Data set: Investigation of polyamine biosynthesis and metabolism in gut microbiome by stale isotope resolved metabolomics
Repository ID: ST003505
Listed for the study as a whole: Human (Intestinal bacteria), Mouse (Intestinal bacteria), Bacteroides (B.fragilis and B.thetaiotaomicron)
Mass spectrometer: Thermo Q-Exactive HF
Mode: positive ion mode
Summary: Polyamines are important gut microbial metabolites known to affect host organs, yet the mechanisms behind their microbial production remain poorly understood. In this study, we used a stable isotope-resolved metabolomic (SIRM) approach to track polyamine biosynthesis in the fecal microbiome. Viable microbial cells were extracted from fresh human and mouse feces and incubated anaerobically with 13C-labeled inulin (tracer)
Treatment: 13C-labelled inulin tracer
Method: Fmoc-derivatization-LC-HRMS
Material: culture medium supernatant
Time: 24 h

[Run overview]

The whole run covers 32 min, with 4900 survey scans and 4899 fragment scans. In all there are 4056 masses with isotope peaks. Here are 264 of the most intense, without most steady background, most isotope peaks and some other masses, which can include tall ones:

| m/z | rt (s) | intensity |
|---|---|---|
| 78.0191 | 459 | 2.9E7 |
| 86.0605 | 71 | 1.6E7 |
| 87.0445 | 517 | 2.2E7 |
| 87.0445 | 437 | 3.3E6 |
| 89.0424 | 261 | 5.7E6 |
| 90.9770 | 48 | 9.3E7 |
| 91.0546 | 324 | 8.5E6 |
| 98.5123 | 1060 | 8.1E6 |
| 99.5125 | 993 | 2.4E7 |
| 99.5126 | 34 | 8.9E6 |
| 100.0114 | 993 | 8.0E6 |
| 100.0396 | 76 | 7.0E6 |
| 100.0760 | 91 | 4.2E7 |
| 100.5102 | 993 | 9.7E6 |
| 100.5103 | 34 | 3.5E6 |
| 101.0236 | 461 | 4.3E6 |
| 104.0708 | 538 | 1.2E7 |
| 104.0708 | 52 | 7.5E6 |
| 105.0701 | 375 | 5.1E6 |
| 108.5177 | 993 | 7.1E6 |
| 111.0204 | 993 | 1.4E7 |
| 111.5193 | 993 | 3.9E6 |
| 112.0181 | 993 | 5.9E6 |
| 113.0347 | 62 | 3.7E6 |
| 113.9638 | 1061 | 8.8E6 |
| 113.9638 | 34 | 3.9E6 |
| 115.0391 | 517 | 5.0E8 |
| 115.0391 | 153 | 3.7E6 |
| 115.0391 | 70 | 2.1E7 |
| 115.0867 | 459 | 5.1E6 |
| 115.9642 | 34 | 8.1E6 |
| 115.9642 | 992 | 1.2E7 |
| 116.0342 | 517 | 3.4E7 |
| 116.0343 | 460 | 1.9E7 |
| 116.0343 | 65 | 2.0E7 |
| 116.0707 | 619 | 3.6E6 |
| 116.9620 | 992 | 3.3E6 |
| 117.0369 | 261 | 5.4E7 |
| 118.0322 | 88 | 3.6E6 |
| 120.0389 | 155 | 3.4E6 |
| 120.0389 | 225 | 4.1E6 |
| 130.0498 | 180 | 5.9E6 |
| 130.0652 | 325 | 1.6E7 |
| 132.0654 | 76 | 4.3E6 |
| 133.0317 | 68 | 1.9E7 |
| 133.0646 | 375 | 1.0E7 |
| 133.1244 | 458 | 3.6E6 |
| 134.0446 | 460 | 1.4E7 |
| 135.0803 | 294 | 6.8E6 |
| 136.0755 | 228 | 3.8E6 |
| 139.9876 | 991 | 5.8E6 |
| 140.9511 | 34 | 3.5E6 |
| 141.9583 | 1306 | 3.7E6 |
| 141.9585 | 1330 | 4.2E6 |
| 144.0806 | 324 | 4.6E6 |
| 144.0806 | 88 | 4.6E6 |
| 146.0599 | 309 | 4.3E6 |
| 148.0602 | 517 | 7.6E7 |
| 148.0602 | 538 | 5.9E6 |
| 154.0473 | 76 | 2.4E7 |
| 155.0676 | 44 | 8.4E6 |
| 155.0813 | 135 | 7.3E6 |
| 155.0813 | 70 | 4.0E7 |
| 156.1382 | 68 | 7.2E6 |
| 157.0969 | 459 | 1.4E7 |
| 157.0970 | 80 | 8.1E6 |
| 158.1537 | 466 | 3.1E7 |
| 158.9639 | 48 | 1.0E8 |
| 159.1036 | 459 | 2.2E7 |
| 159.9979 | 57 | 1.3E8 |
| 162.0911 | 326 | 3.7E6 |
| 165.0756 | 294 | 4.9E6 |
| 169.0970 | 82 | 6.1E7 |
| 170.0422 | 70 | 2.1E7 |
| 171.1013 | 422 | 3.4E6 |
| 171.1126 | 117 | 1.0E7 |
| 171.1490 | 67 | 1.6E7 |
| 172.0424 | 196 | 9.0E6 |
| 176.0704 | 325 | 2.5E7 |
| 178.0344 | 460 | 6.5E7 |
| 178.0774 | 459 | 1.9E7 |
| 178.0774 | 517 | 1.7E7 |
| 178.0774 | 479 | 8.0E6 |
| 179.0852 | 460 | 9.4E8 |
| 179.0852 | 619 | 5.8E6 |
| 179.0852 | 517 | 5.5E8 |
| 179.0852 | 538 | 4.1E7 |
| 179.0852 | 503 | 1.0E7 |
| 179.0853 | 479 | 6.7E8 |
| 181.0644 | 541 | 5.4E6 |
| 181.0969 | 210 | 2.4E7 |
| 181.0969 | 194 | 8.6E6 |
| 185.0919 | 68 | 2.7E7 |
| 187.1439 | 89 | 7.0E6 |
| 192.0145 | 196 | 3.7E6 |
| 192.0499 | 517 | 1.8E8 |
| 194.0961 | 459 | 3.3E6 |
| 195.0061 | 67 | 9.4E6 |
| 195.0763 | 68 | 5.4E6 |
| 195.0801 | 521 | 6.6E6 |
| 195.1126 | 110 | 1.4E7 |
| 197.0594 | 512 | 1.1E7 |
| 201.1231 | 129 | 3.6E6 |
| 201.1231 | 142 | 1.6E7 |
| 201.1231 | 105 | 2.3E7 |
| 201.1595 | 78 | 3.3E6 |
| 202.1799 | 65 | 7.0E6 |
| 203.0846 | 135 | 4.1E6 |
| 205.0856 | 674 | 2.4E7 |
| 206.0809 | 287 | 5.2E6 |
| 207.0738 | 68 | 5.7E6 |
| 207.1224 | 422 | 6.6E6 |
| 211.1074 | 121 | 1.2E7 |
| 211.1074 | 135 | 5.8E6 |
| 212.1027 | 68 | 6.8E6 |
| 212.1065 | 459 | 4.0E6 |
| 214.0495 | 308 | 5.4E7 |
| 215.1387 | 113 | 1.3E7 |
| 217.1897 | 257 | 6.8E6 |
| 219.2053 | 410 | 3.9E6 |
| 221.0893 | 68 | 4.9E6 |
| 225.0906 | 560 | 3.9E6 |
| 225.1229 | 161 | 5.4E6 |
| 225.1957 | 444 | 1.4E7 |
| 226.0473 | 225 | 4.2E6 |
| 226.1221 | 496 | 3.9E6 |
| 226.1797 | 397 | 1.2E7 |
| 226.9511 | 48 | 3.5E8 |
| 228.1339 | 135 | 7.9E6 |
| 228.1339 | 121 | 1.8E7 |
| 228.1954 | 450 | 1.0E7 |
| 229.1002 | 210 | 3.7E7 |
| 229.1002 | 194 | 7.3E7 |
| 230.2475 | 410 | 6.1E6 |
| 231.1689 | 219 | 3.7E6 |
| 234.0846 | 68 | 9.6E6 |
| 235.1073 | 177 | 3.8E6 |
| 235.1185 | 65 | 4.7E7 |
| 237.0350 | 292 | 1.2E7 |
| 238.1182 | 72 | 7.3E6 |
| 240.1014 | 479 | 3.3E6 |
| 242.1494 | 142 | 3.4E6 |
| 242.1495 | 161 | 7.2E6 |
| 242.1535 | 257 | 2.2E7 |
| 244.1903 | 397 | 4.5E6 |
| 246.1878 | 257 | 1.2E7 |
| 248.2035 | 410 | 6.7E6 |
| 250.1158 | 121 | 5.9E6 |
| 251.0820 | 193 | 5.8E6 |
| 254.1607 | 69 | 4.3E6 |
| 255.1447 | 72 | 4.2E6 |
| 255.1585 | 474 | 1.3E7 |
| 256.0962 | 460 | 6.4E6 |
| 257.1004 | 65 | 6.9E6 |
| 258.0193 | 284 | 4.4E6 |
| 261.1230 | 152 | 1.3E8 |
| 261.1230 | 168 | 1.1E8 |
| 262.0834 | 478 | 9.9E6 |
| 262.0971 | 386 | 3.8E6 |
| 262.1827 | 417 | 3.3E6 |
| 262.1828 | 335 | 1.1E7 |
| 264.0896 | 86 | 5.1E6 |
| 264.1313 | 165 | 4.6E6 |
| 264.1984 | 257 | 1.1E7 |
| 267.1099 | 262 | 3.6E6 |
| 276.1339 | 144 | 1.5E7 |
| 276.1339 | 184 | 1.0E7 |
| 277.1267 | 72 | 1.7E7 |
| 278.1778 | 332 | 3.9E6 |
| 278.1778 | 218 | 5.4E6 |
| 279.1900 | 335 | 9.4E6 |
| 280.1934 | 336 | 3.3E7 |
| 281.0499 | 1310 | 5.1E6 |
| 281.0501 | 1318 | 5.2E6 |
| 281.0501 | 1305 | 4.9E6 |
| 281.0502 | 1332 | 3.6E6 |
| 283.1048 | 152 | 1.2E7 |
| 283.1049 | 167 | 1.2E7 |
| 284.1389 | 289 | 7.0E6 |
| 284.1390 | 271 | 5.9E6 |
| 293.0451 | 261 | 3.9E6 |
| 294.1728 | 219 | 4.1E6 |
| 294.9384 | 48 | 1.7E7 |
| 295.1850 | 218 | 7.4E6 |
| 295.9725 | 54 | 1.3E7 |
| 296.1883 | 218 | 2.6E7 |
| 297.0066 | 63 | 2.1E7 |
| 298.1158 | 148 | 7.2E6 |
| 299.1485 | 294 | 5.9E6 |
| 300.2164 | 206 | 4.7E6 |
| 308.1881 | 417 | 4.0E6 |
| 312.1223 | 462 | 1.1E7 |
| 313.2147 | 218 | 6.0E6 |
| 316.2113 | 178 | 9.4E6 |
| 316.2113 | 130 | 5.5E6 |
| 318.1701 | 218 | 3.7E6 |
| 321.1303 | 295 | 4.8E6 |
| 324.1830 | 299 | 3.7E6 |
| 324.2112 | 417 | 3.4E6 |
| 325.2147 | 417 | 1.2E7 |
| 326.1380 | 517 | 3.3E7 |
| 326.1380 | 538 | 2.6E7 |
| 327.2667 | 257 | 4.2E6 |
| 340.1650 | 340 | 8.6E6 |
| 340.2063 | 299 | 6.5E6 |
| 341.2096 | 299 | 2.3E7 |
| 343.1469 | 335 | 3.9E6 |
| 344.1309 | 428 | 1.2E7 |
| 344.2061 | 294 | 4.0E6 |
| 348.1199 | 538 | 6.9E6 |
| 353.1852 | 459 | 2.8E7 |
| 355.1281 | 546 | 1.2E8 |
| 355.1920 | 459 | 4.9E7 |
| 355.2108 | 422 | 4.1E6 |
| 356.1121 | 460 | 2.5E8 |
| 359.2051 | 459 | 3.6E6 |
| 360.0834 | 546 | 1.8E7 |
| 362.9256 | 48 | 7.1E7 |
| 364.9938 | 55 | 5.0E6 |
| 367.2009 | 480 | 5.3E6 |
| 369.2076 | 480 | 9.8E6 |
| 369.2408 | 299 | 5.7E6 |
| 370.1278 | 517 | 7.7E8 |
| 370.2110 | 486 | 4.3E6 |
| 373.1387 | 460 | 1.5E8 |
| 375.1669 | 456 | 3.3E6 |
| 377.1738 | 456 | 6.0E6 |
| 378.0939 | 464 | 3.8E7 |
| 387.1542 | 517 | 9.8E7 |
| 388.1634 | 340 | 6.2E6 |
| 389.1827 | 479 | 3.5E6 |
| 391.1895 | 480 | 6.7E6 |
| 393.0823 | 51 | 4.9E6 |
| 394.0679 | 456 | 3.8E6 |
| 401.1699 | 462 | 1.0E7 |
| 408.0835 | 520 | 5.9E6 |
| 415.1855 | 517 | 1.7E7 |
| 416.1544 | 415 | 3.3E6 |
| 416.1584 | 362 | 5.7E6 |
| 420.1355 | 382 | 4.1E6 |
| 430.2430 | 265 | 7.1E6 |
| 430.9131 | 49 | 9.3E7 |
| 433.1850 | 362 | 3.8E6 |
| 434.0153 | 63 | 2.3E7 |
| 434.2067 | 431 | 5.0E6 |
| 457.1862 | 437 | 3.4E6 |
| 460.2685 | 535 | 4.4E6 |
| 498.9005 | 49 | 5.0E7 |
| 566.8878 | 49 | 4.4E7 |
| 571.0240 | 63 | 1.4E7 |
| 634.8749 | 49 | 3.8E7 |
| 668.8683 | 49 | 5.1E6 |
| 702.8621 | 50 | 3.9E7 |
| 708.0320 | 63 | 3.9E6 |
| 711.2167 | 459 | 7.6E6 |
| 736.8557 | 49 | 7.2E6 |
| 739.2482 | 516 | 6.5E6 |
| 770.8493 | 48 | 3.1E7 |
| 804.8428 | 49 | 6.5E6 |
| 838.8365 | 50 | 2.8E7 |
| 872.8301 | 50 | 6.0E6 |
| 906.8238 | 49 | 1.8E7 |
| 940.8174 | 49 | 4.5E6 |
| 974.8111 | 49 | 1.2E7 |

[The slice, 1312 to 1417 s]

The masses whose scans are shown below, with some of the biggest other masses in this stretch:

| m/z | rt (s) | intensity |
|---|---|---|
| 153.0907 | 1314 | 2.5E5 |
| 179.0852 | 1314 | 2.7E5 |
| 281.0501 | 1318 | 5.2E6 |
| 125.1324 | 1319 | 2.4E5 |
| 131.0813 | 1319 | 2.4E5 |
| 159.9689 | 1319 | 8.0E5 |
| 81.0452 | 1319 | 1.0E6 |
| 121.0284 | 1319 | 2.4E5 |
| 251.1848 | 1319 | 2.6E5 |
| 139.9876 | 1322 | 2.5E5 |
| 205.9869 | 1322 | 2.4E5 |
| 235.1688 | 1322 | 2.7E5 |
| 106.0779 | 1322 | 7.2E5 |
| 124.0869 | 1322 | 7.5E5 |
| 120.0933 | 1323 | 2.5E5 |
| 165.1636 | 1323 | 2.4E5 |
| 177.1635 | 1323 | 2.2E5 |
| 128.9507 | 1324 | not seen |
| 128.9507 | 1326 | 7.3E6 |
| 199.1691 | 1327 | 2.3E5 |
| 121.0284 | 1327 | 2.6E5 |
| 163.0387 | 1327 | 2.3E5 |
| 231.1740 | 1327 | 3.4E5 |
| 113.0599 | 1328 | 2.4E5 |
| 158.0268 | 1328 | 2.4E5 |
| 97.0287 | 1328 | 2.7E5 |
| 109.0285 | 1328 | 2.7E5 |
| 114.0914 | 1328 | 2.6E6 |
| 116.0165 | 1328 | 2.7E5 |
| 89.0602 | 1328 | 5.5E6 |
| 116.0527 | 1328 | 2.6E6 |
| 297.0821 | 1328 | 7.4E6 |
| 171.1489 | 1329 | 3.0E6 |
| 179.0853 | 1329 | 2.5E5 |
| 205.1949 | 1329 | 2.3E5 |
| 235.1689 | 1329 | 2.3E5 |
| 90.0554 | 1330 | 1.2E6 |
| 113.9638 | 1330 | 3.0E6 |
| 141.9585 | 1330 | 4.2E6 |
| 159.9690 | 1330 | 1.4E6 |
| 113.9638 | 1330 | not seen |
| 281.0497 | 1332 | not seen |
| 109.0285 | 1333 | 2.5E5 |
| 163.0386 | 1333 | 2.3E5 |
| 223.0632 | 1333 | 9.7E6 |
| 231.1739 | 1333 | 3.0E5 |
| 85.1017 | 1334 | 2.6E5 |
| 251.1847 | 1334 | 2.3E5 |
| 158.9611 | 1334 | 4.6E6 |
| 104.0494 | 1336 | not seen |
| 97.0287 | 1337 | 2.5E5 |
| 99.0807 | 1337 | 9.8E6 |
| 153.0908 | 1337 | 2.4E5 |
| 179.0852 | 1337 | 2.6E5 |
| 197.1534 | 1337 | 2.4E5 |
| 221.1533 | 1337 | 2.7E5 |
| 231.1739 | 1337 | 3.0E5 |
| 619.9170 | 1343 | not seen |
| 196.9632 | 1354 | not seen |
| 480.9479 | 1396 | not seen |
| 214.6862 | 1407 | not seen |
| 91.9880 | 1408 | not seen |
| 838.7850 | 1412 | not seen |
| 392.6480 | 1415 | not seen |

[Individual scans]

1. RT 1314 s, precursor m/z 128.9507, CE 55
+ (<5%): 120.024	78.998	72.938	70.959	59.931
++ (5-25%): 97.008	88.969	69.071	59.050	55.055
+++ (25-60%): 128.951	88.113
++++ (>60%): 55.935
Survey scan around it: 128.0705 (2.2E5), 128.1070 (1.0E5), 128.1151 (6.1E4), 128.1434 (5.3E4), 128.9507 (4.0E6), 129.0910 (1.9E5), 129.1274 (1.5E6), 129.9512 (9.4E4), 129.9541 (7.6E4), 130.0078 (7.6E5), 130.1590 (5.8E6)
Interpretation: Likely iron adduct ion: FeC2H3NO2+. Confidence 0.97.

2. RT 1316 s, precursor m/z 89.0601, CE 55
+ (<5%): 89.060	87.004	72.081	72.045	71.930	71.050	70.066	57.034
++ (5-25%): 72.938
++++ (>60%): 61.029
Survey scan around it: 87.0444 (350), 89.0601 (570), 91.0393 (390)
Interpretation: Ion C4H9O2+, likely [M+H]+ of C4H8O2; structure open. Confidence 0.73.
Ranked candidates for C4H8O2 [M+H]+: Ethyl acetate, CCOC(C)=O, p=0.24 | 2-methyloxetan-2-ol, CC1(O)CCO1, p=0.05 | 2-methoxy-3-methyloxirane, COC1OC1C, p=0.04 | not listed, p=0.67
Fragment ions: 89.060 C4H9O2+ precursor | 61.029 C2H5O2+

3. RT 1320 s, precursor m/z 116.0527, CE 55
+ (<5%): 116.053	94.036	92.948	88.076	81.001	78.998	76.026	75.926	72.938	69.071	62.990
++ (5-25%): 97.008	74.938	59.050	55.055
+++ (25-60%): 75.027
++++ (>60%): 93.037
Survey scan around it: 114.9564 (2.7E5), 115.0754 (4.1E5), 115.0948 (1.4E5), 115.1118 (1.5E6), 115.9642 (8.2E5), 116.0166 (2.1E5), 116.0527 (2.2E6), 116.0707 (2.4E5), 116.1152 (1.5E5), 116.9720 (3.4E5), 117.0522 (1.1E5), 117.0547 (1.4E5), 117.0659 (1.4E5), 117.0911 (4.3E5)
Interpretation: Tentative composition C5H10NS+. Some main peaks are unassigned, so the spectrum may be mixed.

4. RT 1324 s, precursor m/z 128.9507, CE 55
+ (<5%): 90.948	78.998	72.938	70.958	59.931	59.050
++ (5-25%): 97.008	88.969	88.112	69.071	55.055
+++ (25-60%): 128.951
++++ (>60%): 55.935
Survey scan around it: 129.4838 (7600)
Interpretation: Likely iron adduct ion: FeC2H3NO2+. Confidence 0.97.

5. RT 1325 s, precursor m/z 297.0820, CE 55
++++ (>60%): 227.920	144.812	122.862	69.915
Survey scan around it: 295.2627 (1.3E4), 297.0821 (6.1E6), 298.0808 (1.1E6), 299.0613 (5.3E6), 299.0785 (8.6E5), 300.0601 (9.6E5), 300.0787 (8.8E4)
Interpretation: Reads as siloxane background ion. This scan alone may not settle the call. Confidence 0.93.

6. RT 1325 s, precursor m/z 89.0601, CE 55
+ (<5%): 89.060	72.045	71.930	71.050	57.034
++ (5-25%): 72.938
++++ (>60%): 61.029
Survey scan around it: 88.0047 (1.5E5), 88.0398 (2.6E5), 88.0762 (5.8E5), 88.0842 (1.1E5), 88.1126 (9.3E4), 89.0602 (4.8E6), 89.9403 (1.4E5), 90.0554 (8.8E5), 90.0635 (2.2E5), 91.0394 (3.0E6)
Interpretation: Ion C4H9O2+, likely [M+H]+ of C4H8O2; structure open. Confidence 0.73.
Ranked candidates for C4H8O2 [M+H]+: Ethyl acetate, CCOC(C)=O, p=0.24 | 2-methyloxetan-2-ol, CC1(O)CCO1, p=0.05 | 2-methoxy-3-methyloxirane, COC1OC1C, p=0.04 | not listed, p=0.67
Fragment ions: 89.060 C4H9O2+ precursor | 61.029 C2H5O2+

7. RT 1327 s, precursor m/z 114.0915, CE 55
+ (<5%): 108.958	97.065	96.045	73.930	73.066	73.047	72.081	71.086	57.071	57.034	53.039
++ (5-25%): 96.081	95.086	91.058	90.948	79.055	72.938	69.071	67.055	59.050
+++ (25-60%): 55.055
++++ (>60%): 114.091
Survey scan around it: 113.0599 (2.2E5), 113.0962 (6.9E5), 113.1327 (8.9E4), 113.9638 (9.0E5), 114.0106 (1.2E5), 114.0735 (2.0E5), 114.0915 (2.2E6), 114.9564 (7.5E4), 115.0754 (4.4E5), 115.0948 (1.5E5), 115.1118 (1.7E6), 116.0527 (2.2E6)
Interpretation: Ion C6H12NO+, likely [M+H]+ of C6H11NO; structure open. Confidence 0.84.
Ranked candidates for C6H11NO [M+H]+: Caprolactam, OC1=NCCCCC1, p=0.30 | not listed, p=0.70
Fragment ions: 114.091 C6H12NO+ precursor | 97.065 C6H9O+ | 96.081 C6H10N+ | 79.055 C6H7+ | 73.066 C4H9O+ | 72.081 C4H10N+ | 71.086 C5H11+ | 69.071 C5H9+ | 67.055 C5H7+ | 59.050 C3H7O+ | 57.071 C4H9+ | 57.034 C3H5O+ | 55.055 C4H7+ | 53.039 C4H5+

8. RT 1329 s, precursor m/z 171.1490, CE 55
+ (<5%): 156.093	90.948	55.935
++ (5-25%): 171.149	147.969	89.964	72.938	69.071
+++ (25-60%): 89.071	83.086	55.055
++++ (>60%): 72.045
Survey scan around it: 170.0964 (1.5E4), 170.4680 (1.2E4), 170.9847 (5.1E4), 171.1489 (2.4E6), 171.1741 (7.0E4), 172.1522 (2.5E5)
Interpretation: Tentatively 3-Cyclohexyl-1,1-dimethylurea, CN(C)C(=O)NC1CCCCC1 (C9H18N2O, [M+H]+). Confidence 0.69.
Ranked candidates for C9H18N2O [M+H]+: 3-Cyclohexyl-1,1-dimethylurea, CN(C)C(=O)NC1CCCCC1, p=0.69 | not listed, p=0.31
Fragment ions: 171.149 C9H19N2O+ precursor | 89.071 C3H9N2O+ | 83.086 C6H11+ | 72.045 C3H6NO+ | 69.071 C5H9+ | 55.055 C4H7+

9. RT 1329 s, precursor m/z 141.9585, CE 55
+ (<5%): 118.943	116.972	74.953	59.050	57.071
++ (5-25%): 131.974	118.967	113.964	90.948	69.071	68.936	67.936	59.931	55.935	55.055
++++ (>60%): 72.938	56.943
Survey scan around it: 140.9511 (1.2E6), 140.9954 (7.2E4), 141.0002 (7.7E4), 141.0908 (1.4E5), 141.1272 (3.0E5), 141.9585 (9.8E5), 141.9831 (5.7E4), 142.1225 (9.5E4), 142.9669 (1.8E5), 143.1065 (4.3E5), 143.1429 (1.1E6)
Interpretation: Reads as inorganic or metal-containing ion. Confidence 0.80.

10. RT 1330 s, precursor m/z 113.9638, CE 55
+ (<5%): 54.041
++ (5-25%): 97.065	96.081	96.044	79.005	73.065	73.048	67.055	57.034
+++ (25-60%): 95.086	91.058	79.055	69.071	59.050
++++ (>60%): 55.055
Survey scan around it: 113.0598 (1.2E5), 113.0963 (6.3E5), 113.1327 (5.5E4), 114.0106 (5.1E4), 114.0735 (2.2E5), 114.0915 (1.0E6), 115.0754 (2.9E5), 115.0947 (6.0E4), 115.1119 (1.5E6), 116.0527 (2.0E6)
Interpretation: Likely iron adduct ion: FeC2H4NO+. This scan alone may not settle the call. Confidence 0.93.

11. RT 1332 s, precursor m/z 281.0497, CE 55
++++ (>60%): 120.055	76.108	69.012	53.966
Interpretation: Reads as siloxane background ion. This scan alone may not settle the call. Confidence 0.90.

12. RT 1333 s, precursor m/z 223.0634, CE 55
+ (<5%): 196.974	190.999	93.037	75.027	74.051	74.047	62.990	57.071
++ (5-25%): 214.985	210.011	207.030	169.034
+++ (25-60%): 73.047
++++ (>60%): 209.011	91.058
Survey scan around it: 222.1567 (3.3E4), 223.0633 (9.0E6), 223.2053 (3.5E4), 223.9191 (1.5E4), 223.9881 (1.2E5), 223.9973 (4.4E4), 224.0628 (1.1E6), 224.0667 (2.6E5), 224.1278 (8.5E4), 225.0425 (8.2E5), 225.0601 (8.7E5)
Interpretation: Reads as metal adduct ion. Confidence 0.55.

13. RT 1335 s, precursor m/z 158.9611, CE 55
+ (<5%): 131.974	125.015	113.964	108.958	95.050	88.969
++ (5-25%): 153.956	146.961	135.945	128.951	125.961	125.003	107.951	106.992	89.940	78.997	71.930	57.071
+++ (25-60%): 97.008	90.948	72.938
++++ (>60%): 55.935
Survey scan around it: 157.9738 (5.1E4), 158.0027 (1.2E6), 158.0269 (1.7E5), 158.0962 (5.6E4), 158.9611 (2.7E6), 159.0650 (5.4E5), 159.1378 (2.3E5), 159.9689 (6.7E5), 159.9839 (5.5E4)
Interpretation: Reads as inorganic or metal-containing ion. Confidence 0.80.

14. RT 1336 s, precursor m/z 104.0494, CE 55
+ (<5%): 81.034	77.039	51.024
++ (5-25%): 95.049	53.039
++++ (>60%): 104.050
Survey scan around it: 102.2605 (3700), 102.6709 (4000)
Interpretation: Tentative composition C7H6N+. This spectrum alone may not be enough to confirm it.

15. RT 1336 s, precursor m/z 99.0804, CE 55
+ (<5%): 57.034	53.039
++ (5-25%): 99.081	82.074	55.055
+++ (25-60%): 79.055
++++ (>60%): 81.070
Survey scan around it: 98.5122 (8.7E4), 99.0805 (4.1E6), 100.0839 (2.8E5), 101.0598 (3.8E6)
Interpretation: Ion C6H11O+, likely [M+H]+ of C6H10O; structure open. Confidence 0.79.
Ranked candidates for C6H10O [M+H]+: Cyclohexanone, O=C1CCCCC1, p=0.25 | 3-methylcyclopentanone, CC1CCC(=O)C1, p=0.08 | 4-hexen-3-one, CC=CC(=O)CC, p=0.07 | not listed, p=0.60
Fragment ions: 99.081 C6H11O+ precursor | 81.070 C6H9+ | 57.034 C3H5O+ | 55.055 C4H7+

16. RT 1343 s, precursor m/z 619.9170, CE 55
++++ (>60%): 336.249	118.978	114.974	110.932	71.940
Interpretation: Reads as inorganic or metal-containing ion. Confidence 0.65.

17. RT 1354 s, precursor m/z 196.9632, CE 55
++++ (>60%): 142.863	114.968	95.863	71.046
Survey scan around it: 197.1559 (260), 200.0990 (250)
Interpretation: Reads as inorganic or metal-containing ion. Confidence 0.65.

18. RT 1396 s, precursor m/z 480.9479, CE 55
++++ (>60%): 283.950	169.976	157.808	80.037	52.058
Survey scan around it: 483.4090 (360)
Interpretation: Reads as inorganic or metal-containing ion. Confidence 0.65.

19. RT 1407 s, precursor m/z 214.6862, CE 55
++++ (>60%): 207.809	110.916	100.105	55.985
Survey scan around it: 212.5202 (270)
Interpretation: Reads as inorganic or metal-containing ion. Confidence 0.65.

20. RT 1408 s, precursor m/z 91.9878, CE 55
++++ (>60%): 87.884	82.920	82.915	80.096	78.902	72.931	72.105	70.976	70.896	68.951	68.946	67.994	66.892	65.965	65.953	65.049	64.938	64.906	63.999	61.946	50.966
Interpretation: Reads as inorganic or metal-containing ion. Confidence 0.65.

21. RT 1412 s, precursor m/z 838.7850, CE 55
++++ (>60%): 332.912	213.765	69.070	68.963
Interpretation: Tentative composition C52H104NO6+. Some main peaks are unassigned, so the spectrum may be mixed.

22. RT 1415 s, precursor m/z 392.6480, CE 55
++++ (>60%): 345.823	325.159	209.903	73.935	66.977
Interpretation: Reads as inorganic or metal-containing ion. Confidence 0.65.

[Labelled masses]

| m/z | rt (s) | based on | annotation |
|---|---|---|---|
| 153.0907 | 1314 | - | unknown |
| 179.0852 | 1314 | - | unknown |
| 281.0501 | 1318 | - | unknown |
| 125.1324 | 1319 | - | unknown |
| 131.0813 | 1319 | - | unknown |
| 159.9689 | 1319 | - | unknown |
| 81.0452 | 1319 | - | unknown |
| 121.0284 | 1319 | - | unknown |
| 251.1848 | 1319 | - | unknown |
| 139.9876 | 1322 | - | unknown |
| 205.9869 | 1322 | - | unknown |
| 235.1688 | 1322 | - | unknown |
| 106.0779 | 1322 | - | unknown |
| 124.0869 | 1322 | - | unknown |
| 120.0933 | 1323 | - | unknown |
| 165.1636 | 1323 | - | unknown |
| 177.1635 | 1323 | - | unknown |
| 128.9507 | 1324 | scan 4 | probably an iron adduct ion (not in the survey scan, so doubtful) |
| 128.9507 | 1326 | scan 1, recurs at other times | probably an iron adduct ion (perhaps background, or a peak's tail) |
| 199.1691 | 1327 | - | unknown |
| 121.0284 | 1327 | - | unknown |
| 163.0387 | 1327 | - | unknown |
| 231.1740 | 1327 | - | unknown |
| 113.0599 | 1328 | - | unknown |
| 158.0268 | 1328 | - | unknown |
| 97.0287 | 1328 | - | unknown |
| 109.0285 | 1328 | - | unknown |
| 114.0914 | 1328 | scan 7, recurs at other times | probably C6H11NO [M+H]+ (perhaps background, or a peak's tail) |
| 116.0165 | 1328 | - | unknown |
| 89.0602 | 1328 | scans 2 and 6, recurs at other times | probably C4H8O2 [M+H]+ (perhaps background, or a peak's tail) |
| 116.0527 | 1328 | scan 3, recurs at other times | tentatively C5H10NS+ (the spectrum may be mixed) (perhaps background, or a peak's tail) |
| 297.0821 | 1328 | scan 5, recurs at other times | probably a siloxane background ion (perhaps background, or a peak's tail) |
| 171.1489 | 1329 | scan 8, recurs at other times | tentatively 3-Cyclohexyl-1,1-dimethylurea, C9H18N2O [M+H]+ (perhaps background, or a peak's tail) |
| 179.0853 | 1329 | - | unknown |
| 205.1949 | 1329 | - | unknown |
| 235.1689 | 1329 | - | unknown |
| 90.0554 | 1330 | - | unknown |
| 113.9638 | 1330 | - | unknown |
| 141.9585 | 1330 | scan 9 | probably an inorganic or metal-containing ion |
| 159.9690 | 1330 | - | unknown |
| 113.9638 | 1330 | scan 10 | probably an iron adduct ion (not in the survey scan, so doubtful) |
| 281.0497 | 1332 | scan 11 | probably a siloxane background ion (not in the survey scan, so doubtful) |
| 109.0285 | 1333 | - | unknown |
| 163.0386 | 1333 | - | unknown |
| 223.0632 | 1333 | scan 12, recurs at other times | probably a metal adduct ion (perhaps background, or a peak's tail) |
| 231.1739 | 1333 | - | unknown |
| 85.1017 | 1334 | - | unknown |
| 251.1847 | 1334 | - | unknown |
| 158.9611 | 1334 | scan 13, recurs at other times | probably an inorganic or metal-containing ion (perhaps background, or a peak's tail) |
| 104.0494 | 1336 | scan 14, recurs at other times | tentatively C7H6N+ (not in the survey scan, so doubtful) (perhaps background, or a peak's tail) |
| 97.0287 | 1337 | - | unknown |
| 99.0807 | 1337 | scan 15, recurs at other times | probably C6H10O [M+H]+ (perhaps background, or a peak's tail) |
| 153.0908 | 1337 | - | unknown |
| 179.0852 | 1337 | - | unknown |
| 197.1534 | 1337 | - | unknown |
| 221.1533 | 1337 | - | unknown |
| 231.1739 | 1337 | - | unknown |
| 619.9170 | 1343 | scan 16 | probably an inorganic or metal-containing ion (not in the survey scan, so doubtful) |
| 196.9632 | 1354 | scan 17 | probably an inorganic or metal-containing ion (not in the survey scan, so doubtful) |
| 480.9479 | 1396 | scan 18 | probably an inorganic or metal-containing ion (not in the survey scan, so doubtful) |
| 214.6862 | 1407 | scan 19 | probably an inorganic or metal-containing ion (not in the survey scan, so doubtful) |
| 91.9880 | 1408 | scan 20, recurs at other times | probably an inorganic or metal-containing ion (not in the survey scan, so doubtful) (perhaps background, or a peak's tail) |
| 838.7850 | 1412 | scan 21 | tentatively C52H104NO6+ (the spectrum may be mixed) (not in the survey scan, so doubtful) |
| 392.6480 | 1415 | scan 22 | probably an inorganic or metal-containing ion (not in the survey scan, so doubtful) |